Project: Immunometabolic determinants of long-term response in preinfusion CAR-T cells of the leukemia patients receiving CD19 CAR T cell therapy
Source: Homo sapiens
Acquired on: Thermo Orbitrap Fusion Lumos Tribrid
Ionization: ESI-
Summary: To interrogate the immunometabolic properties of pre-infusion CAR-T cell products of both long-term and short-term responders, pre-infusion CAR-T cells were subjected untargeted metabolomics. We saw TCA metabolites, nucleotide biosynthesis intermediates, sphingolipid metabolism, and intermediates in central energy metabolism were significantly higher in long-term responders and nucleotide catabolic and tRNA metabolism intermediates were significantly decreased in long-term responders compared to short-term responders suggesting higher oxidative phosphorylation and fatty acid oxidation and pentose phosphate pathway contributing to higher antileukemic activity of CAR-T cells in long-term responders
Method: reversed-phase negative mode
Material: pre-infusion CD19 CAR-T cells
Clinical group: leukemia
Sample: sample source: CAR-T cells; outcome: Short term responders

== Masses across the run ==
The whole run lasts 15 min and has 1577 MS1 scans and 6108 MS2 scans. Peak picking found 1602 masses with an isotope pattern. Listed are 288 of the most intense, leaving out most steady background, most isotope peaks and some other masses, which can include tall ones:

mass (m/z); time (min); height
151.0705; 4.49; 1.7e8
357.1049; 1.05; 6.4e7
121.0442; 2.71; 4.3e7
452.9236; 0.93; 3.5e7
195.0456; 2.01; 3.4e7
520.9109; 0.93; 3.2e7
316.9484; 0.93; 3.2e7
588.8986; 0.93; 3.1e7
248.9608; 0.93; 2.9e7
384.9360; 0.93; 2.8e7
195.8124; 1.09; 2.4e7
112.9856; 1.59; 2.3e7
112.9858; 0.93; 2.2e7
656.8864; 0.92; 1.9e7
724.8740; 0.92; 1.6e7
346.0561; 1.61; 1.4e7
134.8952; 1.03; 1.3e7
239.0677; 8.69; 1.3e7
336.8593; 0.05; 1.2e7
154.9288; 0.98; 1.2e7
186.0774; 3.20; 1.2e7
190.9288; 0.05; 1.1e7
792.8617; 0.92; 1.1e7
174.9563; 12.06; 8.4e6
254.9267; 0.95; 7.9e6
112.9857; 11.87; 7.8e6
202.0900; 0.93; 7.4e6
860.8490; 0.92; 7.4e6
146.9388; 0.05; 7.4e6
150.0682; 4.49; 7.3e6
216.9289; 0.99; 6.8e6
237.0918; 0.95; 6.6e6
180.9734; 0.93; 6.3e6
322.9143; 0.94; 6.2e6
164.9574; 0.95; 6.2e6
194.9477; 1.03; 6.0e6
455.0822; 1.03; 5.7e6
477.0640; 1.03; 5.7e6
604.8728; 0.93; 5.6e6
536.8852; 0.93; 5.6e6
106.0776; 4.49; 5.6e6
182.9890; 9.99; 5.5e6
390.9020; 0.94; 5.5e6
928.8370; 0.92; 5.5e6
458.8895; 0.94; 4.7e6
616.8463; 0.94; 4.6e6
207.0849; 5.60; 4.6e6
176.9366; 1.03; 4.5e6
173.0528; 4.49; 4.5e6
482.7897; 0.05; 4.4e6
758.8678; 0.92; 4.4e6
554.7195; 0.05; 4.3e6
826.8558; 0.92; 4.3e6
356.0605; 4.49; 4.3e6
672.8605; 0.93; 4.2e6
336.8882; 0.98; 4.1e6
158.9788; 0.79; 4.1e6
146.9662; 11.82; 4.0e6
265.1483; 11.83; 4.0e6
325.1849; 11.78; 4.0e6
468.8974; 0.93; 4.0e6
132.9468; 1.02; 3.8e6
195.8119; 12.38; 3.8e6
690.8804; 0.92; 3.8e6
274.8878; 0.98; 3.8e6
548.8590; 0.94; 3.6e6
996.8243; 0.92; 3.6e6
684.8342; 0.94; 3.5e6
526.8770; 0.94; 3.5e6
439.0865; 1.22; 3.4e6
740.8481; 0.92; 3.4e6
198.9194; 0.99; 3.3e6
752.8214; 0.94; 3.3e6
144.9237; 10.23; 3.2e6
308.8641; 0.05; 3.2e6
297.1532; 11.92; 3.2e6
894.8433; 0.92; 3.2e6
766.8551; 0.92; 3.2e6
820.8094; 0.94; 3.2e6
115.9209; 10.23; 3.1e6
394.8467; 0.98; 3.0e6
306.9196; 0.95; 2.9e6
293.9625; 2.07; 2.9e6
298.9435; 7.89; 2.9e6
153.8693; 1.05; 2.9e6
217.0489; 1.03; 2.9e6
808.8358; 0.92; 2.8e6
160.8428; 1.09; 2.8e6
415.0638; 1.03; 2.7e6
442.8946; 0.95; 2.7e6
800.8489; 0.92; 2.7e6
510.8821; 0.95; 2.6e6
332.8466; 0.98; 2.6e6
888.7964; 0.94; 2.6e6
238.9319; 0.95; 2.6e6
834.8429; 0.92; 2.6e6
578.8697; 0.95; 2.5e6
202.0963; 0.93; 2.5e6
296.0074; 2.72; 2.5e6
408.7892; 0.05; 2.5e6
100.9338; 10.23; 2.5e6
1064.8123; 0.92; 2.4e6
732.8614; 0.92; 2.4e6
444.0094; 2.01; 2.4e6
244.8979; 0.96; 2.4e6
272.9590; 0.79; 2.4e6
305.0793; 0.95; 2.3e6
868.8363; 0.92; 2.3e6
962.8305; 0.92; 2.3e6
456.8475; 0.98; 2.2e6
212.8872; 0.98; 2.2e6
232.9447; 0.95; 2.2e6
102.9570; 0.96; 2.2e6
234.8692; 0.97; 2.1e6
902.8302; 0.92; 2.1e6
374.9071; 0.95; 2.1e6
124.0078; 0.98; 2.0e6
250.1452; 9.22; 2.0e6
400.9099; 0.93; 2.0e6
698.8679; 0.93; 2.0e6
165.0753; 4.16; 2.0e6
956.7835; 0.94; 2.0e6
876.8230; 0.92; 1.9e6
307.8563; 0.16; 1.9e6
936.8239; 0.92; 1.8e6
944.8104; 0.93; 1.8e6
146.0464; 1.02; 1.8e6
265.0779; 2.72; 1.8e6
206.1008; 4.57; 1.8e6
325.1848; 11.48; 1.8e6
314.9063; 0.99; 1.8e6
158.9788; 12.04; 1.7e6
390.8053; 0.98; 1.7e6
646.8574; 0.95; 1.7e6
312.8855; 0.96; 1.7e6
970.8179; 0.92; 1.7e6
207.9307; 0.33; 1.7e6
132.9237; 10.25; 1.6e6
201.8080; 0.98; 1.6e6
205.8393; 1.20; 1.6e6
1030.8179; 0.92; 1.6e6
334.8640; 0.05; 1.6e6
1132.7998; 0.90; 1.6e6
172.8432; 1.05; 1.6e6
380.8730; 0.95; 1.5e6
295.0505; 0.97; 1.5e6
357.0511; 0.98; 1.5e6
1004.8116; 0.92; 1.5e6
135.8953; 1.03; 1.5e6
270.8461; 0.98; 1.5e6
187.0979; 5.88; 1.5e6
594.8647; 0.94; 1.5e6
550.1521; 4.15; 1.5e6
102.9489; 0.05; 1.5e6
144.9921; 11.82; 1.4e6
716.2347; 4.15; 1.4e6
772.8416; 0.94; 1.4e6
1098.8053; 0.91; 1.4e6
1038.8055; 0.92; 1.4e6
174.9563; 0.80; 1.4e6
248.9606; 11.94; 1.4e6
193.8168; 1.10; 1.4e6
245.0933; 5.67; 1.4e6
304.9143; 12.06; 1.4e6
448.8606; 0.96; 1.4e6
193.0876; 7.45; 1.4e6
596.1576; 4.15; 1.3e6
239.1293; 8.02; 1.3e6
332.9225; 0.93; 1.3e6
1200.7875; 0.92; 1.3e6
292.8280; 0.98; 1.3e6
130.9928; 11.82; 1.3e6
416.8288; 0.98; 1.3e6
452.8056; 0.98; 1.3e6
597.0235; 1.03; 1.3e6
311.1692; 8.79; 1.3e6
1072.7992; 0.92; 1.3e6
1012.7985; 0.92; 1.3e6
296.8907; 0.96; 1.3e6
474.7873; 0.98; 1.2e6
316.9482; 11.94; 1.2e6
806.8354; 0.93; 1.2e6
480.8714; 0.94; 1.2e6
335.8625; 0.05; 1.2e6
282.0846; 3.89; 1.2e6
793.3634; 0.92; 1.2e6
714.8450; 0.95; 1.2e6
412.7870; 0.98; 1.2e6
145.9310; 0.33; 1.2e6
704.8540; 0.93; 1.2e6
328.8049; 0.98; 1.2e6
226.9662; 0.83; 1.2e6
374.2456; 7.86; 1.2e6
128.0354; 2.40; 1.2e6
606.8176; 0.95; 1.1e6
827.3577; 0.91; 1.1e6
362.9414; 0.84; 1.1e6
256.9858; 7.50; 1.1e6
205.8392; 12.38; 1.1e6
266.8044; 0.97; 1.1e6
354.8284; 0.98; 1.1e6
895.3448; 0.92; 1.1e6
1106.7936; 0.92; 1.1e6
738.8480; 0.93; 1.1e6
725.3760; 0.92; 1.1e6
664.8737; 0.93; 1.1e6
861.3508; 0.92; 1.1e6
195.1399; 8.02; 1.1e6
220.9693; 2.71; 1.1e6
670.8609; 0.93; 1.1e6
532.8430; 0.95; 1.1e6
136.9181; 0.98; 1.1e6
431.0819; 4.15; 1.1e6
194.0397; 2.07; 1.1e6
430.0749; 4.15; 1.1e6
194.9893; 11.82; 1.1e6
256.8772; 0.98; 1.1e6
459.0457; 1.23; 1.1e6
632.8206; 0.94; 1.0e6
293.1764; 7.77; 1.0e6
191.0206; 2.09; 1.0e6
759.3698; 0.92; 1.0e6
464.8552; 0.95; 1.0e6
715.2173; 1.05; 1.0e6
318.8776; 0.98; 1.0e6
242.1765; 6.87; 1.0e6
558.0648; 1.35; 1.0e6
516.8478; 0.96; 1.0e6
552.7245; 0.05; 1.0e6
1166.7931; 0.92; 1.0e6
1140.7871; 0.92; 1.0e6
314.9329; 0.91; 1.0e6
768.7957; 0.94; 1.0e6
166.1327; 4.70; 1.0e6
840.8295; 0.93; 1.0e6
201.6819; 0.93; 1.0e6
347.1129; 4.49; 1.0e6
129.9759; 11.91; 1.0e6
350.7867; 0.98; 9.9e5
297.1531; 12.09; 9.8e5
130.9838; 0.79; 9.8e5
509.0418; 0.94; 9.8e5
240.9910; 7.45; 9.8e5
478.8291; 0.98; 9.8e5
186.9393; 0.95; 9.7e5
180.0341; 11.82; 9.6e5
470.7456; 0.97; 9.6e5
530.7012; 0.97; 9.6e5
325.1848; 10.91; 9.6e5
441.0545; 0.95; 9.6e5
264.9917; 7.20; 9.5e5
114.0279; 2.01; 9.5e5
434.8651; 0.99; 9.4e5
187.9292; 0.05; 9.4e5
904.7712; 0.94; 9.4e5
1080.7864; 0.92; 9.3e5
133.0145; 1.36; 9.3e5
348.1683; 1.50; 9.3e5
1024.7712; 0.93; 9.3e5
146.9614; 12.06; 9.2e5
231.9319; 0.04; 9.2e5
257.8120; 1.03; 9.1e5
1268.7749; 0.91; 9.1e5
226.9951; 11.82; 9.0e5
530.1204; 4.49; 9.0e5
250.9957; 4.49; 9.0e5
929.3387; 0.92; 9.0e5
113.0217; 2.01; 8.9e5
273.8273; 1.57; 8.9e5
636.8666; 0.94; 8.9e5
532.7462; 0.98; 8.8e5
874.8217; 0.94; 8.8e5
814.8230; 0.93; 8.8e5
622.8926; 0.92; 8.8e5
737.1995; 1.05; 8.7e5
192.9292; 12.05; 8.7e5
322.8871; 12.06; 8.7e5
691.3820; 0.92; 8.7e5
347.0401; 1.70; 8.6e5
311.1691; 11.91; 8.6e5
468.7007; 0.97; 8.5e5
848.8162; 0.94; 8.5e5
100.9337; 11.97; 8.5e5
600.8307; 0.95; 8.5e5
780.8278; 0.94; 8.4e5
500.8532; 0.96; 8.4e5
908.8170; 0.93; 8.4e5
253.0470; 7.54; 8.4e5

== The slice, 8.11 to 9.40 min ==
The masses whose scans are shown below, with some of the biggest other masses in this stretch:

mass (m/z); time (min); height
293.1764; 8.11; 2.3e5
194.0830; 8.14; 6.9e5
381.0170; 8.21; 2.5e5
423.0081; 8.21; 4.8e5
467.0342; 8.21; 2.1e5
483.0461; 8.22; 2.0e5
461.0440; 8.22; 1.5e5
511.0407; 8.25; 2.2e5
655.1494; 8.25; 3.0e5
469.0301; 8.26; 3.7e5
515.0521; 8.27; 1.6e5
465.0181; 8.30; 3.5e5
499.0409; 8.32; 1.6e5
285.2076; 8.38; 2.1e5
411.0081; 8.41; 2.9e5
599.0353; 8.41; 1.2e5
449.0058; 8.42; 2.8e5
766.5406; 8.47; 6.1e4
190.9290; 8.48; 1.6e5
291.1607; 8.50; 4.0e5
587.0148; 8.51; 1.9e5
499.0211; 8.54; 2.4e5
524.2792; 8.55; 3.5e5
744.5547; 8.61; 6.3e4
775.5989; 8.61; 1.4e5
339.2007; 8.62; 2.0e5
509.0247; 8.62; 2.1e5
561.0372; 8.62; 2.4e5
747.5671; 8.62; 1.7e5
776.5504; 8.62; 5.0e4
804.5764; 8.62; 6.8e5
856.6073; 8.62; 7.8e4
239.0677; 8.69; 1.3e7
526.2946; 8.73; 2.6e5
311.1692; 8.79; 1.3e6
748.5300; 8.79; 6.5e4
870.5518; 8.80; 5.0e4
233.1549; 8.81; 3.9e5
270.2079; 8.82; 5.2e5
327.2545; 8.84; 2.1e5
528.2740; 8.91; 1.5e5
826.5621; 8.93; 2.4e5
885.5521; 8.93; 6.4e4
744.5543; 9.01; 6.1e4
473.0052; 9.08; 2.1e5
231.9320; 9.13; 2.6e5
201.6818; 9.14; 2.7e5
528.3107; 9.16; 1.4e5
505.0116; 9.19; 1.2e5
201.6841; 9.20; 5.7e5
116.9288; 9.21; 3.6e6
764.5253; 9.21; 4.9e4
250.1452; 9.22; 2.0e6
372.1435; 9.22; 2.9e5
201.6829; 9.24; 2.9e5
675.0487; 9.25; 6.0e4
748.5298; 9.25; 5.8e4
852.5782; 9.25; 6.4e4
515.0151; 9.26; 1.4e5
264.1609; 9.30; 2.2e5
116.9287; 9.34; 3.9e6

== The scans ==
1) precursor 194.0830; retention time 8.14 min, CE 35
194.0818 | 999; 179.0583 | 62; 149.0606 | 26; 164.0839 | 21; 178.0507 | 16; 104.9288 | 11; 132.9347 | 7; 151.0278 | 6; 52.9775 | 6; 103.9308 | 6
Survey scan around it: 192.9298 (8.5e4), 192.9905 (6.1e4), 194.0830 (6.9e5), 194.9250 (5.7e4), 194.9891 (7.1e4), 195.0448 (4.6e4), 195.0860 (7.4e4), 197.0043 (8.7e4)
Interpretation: Ion C10H12NO3-, likely [M-H]- of C10H13NO3; structure open.
Chance of each structure for C10H13NO3 [M-H]-: 2-tert-butyl-4-nitrophenol, CC(C)(C)c1cc([N+](=O)[O-])ccc1O, p=15%; something else, p=85%
Peaks: 149.0606 C9H9O2-; 151.0278 C7H5NO3-•; 178.0507 C9H8NO3-; 179.0583 C9H9NO3-•; 194.0818 C10H12NO3- (precursor)

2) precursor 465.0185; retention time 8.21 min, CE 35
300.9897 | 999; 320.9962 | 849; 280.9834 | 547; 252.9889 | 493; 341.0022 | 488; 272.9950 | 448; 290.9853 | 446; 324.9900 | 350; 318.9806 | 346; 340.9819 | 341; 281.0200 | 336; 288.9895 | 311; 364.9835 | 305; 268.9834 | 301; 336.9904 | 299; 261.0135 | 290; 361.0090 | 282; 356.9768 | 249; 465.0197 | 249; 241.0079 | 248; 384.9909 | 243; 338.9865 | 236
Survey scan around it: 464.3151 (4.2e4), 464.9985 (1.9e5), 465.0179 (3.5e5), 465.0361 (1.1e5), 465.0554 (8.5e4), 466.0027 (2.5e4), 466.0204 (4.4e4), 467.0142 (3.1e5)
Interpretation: Formula candidates: C19H13BrF3N4O2-, score 0.19. The spectrum may be mixed.

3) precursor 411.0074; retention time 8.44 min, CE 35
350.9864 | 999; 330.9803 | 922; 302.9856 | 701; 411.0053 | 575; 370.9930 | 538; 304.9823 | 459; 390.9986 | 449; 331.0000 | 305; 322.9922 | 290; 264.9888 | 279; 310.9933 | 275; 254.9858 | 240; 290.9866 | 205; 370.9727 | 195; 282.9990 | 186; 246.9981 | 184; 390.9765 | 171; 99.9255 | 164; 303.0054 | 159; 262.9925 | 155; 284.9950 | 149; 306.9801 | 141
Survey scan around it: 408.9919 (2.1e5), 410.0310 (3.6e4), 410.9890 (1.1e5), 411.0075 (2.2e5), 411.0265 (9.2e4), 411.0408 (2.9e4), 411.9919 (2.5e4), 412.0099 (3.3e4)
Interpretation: Neutral losses: HF to 390.9986. Formula candidates: C16H11BrF3N4O-, score 0.09. The spectrum may be mixed.

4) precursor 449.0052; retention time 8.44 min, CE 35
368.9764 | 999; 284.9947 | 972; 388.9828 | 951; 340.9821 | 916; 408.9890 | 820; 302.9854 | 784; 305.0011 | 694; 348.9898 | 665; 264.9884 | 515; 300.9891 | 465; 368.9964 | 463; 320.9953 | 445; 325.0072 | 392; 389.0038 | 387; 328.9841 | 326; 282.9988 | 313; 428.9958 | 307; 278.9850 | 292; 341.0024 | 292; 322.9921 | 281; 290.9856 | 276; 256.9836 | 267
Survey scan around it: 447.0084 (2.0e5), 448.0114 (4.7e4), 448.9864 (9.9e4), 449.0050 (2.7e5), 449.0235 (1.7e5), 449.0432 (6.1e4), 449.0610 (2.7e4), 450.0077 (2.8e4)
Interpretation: Neutral losses: HF to 428.9958, C2H4O2 to 388.9828. The spectrum may be mixed.

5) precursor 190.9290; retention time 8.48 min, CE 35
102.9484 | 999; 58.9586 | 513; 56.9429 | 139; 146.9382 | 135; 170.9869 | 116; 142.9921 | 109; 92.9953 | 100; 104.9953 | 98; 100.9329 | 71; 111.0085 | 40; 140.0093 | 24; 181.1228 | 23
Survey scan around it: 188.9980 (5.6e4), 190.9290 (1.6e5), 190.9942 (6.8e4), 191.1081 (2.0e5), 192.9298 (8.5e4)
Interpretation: Reads as inorganic or metal-containing ion. The spectrum may be mixed.

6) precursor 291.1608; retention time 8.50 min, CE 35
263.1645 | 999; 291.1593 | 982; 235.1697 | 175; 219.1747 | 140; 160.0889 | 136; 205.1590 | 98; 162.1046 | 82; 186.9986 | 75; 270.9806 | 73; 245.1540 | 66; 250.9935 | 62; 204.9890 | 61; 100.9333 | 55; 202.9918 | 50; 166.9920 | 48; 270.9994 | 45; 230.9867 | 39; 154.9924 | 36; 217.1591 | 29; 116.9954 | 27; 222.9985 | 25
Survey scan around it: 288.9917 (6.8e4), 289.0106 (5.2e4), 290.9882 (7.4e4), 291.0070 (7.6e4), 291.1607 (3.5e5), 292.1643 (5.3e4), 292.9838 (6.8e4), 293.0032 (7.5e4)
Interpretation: Composition C17H23O4-; not identified further.
Peaks: 160.0889 C11H12O-•; 205.1590 C14H21O-; 219.1747 C15H23O-; 235.1697 C15H23O2-; 245.1540 C16H21O2-; 263.1645 C16H23O3-; 291.1593 C17H23O4- (precursor)

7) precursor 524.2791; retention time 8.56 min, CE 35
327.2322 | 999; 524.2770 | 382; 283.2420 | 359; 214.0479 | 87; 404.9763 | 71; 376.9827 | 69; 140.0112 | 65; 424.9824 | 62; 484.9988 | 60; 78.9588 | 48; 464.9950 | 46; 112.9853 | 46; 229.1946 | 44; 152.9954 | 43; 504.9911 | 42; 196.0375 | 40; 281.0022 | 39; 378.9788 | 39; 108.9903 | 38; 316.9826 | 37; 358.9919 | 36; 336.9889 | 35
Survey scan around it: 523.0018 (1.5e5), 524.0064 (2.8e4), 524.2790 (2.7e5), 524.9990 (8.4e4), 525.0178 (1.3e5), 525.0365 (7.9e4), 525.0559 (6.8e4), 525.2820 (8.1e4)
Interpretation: Level 3: LPE 22:6 | C27H44NO7P | [M-H]-.
Peaks: 78.9588 O3P-; 140.0112 C2H7NO4P-; 152.9954 C3H6O5P-; 196.0375 C5H11NO5P-; 214.0479 C5H13NO6P-; 229.1946 C17H25-; 283.2420 C21H31-; 327.2322 C22H31O2-; 524.2770 C27H43NO7P- (precursor)

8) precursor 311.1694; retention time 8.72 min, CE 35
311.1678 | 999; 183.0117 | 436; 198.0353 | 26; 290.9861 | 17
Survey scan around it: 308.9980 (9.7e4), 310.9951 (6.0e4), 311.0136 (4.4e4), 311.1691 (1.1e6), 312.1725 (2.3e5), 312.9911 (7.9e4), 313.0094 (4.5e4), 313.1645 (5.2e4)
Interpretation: Ion C17H27O3S-, likely [M-H]- of C17H28O3S; structure open. Class: Benzene and substituted derivatives.
Chance of each structure for C17H28O3S [M-H]-: 4-undecan-3-ylbenzenesulfonic acid, CCCCCCCCC(CC)c1ccc(S(=O)(=O)O)cc1, p=13%; 4-undecan-6-ylbenzenesulfonic acid, CCCCCC(CCCCC)c1ccc(S(=O)(=O)O)cc1, p=11%; C11-LAS, CCCCCCC(CCCC)c1ccc(S(=O)(=O)O)cc1, p=7%; 4-undecan-2-ylbenzenesulfonic acid, CCCCCCCCCC(C)c1ccc(S(=O)(=O)O)cc1, p=7%; something else, p=62%
Peaks: 183.0117 C8H7O3S-; 311.1678 C17H27O3S- (precursor)

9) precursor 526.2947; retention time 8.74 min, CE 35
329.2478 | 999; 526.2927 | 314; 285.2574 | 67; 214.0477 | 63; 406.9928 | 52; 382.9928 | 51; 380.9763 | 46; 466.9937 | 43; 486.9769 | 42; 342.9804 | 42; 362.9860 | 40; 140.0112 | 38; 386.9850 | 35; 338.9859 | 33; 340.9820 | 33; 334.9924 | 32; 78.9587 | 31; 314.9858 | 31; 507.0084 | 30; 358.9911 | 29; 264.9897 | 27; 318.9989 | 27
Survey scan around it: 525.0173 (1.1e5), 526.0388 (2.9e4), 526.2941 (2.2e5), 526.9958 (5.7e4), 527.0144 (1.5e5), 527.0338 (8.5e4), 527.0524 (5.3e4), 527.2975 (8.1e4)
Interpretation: Likely the lipid LPE 22:5 (C27H46NO7P, [M-H]-). The spectrum may be mixed.
Peaks: 214.0477 C5H13NO6P-; 285.2574 C21H33-; 329.2478 C22H33O2-; 526.2927 C27H45NO7P- (precursor)

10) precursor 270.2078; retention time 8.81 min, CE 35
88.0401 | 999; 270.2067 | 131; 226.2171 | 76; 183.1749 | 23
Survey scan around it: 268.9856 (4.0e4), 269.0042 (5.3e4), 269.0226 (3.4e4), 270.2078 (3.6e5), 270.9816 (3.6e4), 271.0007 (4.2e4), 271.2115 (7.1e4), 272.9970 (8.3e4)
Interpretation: Likely N-Dodecanoyl-N-methylglycine, CCCCCCCCCCCC(=O)N(C)CC(=O)O or a close isomer (C15H29NO3, [M-H]-). Class: Carboxylic acids and derivatives.
Peaks: 88.0401 C3H6NO2-; 226.2171 C14H28NO-; 270.2067 C15H28NO3- (precursor)

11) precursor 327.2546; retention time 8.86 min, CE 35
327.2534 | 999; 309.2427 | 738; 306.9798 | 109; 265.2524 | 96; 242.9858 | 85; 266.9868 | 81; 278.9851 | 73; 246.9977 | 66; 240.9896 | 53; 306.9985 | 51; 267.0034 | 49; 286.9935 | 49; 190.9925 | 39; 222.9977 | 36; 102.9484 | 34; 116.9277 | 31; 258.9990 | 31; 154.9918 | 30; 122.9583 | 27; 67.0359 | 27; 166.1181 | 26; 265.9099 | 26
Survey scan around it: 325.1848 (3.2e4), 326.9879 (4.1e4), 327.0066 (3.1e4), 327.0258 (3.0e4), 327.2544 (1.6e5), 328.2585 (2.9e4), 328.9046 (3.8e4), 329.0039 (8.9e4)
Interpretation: Composition C19H35O4-; not identified further.
Peaks: 265.2524 C18H33O-; 309.2427 C19H33O3-; 327.2534 C19H35O4- (precursor)

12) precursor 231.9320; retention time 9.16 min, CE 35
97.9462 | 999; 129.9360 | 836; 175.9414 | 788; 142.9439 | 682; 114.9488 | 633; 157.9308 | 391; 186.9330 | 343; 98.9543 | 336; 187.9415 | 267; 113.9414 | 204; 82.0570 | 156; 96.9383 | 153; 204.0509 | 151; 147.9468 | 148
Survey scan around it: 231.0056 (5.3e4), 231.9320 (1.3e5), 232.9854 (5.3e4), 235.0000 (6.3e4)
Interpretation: Reads as inorganic or metal-containing ion.

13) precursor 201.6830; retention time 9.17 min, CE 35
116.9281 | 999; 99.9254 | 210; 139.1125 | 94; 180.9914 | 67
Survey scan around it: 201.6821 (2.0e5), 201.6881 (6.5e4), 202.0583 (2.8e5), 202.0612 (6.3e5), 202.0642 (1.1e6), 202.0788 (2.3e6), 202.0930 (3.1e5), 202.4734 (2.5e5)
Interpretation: Reads as inorganic or metal-containing ion. A better scan would help confirm this. The spectrum may be mixed.

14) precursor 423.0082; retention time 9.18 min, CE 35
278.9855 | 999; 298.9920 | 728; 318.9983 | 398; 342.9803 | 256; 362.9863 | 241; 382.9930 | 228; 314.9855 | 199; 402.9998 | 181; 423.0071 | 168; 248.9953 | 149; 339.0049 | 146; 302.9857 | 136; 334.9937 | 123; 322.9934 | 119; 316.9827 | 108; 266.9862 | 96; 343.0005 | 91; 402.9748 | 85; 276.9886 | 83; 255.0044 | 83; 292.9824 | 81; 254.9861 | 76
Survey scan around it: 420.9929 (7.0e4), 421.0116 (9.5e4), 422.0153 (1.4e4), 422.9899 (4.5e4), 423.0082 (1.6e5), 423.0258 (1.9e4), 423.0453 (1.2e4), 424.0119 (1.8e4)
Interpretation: Neutral losses: HF to 402.9998, C2H4O2 to 362.9863.

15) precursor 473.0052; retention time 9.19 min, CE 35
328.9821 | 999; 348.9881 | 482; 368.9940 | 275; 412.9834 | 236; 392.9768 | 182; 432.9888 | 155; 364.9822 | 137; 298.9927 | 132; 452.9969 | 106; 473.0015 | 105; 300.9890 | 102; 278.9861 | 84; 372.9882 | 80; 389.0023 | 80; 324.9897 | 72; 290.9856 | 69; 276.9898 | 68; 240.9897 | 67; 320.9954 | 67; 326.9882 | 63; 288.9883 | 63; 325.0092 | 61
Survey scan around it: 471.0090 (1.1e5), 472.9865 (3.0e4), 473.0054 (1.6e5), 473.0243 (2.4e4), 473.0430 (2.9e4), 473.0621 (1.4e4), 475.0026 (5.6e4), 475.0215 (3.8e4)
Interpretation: Reads as metal adduct ion.

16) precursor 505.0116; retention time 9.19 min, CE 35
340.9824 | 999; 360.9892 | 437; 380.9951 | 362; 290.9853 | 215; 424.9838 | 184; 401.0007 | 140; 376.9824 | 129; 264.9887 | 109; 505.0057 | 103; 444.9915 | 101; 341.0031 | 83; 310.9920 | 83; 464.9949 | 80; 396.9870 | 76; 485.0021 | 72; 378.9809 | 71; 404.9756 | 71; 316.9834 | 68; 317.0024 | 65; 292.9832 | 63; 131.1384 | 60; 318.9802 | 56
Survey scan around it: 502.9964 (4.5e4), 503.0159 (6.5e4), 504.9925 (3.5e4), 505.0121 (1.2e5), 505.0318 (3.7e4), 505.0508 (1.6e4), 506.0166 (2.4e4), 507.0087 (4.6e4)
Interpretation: Reads as inorganic or metal-containing ion.

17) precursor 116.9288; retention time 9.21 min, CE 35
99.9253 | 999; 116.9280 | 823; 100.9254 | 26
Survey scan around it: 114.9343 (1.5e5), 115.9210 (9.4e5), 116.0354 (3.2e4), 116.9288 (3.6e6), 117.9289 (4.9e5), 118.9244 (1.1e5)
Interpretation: Reads as inorganic or metal-containing ion. A better scan would help confirm this.

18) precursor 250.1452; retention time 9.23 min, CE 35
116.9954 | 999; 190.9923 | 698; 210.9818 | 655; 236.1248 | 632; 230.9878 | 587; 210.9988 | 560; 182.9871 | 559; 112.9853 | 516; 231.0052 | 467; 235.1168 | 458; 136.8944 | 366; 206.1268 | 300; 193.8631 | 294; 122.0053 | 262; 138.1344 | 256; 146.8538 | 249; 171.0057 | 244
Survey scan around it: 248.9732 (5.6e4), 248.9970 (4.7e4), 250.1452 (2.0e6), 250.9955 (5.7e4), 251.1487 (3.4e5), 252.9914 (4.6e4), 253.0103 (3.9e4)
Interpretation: Best ion formula, uncertain: C14H20NO3-. A better scan would help confirm this. Some main peaks are unassigned, so the spectrum may be mixed.

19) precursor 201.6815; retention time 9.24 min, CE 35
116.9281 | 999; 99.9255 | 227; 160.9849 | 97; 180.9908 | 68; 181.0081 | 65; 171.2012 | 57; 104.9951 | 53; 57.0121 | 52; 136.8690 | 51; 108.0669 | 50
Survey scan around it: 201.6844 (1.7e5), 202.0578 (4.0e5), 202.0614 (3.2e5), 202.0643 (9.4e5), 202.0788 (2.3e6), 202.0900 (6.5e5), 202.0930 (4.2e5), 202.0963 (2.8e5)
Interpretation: Reads as inorganic or metal-containing ion. The spectrum may be mixed.

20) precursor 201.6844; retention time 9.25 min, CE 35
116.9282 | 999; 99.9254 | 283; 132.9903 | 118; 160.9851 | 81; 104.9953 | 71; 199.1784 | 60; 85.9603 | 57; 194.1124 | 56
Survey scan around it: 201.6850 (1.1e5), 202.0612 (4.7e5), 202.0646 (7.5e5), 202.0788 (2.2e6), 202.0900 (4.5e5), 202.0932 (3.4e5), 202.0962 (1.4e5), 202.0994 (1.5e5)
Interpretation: Reads as inorganic or metal-containing ion. The spectrum may be mixed.

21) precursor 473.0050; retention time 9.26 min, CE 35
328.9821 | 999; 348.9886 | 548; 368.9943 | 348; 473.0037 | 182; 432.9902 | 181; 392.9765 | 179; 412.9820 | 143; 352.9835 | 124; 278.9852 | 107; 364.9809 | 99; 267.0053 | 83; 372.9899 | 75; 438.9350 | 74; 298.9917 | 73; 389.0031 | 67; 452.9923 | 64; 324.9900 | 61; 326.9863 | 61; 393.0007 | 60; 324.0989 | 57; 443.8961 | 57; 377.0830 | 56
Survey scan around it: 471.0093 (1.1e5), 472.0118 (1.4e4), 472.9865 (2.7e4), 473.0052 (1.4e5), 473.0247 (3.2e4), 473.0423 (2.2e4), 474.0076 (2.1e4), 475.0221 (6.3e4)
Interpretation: Reads as metal adduct ion.

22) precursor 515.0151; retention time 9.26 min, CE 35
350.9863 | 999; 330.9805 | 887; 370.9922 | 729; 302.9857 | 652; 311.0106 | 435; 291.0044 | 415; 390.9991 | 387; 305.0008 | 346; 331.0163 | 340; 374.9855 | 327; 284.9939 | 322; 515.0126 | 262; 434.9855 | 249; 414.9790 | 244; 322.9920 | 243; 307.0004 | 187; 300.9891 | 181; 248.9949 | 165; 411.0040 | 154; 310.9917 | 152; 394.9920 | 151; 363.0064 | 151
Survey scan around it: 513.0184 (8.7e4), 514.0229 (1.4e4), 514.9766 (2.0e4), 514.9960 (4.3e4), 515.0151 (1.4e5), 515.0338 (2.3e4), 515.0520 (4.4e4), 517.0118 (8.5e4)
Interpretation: Reads as metal adduct ion.

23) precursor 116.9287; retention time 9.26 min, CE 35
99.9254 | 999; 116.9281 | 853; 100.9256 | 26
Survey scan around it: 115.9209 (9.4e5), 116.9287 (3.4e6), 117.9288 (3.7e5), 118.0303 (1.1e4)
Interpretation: Reads as inorganic or metal-containing ion. A better scan would help confirm this.

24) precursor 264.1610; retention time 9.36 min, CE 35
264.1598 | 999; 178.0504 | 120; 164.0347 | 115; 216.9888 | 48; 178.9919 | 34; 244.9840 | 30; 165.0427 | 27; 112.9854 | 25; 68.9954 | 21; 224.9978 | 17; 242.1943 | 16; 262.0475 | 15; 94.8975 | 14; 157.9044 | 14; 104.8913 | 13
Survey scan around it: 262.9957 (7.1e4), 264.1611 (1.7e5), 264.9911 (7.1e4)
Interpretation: Ion C15H22NO3-, likely [M-H]- of C15H23NO3; structure open.
Peaks: 164.0347 C8H6NO3-; 165.0427 C8H7NO3-•; 178.0504 C9H8NO3-; 264.1598 C15H22NO3- (precursor)

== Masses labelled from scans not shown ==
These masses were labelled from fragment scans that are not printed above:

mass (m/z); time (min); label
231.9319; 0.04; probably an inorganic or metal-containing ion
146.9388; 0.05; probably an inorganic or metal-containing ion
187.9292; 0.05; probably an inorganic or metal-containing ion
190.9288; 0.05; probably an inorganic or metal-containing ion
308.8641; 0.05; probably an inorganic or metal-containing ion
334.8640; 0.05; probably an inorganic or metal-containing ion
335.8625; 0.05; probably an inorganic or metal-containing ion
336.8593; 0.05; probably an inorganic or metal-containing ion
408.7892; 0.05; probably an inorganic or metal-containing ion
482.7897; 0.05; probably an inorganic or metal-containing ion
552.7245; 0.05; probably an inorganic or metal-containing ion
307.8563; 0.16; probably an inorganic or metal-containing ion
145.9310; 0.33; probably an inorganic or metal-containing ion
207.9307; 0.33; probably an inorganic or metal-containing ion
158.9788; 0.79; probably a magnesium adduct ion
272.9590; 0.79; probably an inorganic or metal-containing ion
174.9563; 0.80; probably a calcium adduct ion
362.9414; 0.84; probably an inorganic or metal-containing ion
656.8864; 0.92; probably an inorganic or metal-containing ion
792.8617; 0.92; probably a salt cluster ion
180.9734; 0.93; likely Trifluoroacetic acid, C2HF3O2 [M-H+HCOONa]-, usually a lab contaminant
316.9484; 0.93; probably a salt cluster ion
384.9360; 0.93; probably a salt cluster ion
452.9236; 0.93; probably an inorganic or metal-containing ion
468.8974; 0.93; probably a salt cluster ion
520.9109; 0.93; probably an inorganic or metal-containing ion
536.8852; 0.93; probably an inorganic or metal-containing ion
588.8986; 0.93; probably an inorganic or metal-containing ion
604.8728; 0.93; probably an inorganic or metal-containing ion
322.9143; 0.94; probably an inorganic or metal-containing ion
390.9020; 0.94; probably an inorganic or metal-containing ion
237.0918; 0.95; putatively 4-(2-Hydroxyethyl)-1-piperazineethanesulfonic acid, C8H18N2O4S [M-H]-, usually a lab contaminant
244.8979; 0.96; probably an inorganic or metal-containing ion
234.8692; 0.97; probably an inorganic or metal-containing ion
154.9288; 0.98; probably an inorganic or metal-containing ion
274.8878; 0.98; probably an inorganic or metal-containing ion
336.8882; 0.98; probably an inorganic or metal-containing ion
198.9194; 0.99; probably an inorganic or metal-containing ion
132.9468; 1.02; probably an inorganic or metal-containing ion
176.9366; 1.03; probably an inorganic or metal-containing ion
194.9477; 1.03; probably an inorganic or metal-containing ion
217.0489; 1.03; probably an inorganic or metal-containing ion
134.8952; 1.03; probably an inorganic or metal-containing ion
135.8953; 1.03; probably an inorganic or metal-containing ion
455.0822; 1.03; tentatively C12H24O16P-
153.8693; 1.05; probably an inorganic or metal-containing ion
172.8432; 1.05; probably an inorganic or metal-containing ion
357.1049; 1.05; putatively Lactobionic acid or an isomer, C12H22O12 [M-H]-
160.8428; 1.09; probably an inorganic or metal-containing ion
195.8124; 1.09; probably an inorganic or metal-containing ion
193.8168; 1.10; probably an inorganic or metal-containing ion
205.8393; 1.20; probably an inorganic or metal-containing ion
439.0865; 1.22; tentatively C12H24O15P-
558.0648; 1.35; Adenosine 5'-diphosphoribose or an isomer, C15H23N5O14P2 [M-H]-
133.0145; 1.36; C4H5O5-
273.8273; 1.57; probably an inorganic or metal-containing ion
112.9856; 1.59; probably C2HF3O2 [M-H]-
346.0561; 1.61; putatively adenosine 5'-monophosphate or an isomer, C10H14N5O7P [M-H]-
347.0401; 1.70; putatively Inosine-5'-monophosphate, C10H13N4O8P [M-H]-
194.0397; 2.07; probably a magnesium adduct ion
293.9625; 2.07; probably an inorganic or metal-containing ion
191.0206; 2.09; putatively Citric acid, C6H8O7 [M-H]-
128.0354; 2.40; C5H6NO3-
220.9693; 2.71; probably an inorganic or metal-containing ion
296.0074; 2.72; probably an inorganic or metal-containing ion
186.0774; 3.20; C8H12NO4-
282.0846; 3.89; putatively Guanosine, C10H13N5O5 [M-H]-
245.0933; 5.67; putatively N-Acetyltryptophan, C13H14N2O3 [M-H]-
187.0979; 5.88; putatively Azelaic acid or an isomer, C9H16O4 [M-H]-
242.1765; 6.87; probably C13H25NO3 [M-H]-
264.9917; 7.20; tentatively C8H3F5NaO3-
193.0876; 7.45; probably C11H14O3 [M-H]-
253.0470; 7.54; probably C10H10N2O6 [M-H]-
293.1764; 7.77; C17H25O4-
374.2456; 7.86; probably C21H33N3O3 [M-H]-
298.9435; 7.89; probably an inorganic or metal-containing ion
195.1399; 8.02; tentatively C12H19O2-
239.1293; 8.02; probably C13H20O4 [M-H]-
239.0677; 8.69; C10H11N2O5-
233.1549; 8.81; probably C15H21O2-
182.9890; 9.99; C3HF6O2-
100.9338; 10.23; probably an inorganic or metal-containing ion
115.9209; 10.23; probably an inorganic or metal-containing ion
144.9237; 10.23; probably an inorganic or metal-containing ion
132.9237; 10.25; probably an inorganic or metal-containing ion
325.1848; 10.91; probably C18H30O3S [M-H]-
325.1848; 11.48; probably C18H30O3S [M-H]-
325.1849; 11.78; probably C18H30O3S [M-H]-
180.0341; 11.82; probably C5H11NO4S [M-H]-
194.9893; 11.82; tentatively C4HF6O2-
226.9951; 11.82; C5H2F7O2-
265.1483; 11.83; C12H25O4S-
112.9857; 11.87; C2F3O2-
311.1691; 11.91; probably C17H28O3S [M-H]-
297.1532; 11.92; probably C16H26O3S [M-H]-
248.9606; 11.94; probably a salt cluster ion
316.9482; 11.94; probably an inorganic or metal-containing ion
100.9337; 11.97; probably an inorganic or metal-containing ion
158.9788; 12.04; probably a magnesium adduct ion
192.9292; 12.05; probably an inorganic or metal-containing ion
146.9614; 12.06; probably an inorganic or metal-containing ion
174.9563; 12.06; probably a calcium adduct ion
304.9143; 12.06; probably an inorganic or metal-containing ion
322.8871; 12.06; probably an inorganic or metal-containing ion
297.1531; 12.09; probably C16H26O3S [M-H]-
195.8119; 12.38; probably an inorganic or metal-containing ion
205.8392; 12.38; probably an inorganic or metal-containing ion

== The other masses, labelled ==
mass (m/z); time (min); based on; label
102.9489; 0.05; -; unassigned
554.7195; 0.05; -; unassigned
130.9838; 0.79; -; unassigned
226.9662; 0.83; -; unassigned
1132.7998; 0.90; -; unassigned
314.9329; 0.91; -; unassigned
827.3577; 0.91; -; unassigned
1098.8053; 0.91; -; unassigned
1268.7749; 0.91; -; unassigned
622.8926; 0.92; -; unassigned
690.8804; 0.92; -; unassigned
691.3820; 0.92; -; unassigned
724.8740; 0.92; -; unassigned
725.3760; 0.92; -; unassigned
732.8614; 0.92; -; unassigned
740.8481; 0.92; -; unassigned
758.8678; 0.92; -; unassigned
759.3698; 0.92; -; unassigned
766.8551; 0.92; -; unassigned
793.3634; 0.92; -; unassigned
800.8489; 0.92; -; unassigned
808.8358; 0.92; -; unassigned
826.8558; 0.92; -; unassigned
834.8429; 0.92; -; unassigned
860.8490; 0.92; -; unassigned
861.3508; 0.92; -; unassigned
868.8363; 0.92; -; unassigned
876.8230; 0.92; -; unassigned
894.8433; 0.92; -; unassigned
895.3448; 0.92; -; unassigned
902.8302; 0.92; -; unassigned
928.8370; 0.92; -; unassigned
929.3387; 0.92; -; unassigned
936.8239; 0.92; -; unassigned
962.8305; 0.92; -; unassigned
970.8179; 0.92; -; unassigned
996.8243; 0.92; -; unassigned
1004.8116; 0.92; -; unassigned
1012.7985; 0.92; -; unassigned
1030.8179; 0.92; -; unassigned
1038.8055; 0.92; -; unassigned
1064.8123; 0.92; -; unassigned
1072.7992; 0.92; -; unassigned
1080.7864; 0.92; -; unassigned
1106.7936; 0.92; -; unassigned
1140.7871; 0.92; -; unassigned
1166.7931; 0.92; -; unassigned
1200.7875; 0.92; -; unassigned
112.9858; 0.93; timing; probably [M-H]- of the molecule that gives 180.9734 (likely Trifluoroacetic acid), usually a lab contaminant
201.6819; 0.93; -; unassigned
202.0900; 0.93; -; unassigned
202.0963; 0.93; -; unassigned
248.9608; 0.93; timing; probably [2M+Na-2H]- of the molecule that gives 180.9734 (likely Trifluoroacetic acid), usually a lab contaminant
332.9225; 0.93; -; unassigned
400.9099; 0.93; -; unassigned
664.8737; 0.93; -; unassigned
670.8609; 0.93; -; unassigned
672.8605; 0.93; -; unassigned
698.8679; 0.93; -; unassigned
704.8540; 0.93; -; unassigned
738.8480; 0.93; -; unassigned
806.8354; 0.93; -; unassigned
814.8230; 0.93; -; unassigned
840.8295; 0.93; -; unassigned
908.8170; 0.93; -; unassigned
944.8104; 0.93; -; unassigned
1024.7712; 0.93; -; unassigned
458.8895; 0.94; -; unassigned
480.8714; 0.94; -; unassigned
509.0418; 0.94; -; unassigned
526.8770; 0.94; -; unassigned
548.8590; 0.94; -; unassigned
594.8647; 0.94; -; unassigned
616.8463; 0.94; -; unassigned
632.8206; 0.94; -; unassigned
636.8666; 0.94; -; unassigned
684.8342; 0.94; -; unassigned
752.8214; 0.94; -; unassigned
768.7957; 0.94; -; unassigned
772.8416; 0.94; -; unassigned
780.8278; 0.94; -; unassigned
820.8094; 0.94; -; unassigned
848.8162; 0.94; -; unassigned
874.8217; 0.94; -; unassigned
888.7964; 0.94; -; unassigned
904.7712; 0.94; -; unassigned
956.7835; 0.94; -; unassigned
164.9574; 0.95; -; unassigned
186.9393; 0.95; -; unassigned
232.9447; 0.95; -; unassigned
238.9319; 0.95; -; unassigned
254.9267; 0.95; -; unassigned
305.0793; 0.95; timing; probably [M-H+HCOONa]- of the molecule that gives 237.0918 (C8H18N2O4S), usually a lab contaminant
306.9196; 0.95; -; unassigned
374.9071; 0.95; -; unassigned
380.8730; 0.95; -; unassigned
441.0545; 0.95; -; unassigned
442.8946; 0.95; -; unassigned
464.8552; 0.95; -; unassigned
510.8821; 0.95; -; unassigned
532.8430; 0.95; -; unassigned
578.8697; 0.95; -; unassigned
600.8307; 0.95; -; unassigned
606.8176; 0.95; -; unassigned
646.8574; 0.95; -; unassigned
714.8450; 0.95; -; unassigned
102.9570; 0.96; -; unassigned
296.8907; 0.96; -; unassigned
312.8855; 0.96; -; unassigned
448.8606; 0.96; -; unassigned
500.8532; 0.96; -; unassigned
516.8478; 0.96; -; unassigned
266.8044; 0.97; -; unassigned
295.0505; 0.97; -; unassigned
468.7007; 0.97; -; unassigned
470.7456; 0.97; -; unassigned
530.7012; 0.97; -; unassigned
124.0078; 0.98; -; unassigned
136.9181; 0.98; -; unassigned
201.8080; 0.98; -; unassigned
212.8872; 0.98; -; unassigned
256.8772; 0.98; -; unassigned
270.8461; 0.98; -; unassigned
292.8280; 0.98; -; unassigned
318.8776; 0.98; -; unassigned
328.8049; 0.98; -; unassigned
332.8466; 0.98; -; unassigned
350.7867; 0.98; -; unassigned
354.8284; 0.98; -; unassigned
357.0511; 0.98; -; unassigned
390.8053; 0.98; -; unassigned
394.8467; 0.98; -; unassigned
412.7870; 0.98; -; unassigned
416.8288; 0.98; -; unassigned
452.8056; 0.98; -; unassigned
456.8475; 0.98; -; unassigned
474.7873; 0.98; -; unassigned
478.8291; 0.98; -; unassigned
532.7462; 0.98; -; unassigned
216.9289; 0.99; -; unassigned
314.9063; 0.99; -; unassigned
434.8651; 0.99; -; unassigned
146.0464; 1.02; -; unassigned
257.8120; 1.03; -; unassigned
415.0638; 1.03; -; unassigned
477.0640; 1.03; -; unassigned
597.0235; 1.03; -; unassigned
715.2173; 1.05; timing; probably [2M-H]- of the molecule that gives 357.1049 (putatively Lactobionic acid or an isomer)
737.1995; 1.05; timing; probably [2M+Na-2H]- of the molecule that gives 357.1049 (putatively Lactobionic acid or an isomer)
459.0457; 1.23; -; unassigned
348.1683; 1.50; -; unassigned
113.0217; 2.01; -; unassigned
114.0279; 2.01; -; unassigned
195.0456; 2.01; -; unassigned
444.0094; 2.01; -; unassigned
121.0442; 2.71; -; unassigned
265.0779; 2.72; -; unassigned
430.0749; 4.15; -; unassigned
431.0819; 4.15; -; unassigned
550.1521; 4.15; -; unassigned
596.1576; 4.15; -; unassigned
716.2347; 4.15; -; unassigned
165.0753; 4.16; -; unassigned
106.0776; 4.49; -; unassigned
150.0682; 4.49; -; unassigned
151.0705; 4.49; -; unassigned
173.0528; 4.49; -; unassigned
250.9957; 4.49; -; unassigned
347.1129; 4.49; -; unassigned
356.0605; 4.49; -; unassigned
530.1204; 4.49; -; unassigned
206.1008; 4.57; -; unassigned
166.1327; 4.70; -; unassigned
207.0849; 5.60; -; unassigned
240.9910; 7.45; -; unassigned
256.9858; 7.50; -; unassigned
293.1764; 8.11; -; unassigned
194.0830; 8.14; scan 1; probably C10H13NO3 [M-H]-
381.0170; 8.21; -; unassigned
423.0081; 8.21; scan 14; unassigned
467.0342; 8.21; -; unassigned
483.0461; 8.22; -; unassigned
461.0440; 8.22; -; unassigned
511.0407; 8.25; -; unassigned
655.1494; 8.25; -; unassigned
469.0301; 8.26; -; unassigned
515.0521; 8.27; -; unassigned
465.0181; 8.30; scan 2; unassigned
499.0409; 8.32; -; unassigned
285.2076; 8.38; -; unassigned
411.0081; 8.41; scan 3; unassigned
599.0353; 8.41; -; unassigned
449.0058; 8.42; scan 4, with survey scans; probably an isotope peak of 447.0085
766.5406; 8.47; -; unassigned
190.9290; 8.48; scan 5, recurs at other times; probably an inorganic or metal-containing ion (perhaps background, or a peak's tail)
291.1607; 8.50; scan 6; C17H23O4-
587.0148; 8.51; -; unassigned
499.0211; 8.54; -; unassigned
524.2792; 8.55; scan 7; LPE 22:6, C27H44NO7P [M-H]-
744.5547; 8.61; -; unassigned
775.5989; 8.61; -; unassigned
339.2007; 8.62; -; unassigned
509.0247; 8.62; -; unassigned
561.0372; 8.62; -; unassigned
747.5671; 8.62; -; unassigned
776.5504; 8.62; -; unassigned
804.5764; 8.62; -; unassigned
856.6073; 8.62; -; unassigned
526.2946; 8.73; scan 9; likely LPE 22:5, C27H46NO7P [M-H]- (the spectrum may be mixed)
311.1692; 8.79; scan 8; probably C17H28O3S [M-H]-
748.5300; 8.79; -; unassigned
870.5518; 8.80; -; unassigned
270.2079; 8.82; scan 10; likely N-Dodecanoyl-N-methylglycine or an isomer, C15H29NO3 [M-H]-, usually a lab contaminant
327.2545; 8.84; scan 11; C19H35O4-
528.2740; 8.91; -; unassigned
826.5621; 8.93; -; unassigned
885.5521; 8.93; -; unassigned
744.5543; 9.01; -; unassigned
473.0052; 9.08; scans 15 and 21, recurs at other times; probably a metal adduct ion (perhaps background, or a peak's tail)
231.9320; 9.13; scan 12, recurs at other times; probably an inorganic or metal-containing ion (perhaps background, or a peak's tail)
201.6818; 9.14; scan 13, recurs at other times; probably an inorganic or metal-containing ion (perhaps background, or a peak's tail)
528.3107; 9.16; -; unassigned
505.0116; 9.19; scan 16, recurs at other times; probably an inorganic or metal-containing ion (perhaps background, or a peak's tail)
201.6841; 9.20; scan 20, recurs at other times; probably an inorganic or metal-containing ion (perhaps background, or a peak's tail)
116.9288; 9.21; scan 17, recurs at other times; probably an inorganic or metal-containing ion (perhaps background, or a peak's tail)
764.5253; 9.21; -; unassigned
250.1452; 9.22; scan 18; tentatively C14H20NO3- (the spectrum may be mixed)
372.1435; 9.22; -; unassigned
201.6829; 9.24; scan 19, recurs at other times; probably an inorganic or metal-containing ion (perhaps background, or a peak's tail)
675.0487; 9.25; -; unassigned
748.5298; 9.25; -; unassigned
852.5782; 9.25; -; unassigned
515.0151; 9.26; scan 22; probably a metal adduct ion
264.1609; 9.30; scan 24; probably C15H23NO3 [M-H]-
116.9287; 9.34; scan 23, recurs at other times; probably an inorganic or metal-containing ion (perhaps background, or a peak's tail)
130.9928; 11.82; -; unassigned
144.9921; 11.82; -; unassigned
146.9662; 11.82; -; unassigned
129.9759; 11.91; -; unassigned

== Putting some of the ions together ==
- At 0.93 min, 3 masses probably come from one molecule, likely Trifluoroacetic acid (C2HF3O2), usually a lab contaminant: 180.9734 [M-H+HCOONa]-, 112.9858 [M-H]- and 248.9608 [2M+Na-2H]-.
- At 0.95 min, 2 masses probably come from one molecule, putatively 4-(2-Hydroxyethyl)-1-piperazineethanesulfonic acid (C8H18N2O4S), usually a lab contaminant: 237.0918 [M-H]- and 305.0793 [M-H+HCOONa]-.
- At 1.05 min, 3 masses probably come from one molecule, putatively Lactobionic acid or an isomer (C12H22O12): 357.1049 [M-H]-, 715.2173 [2M-H]- and 737.1995 [2M+Na-2H]-.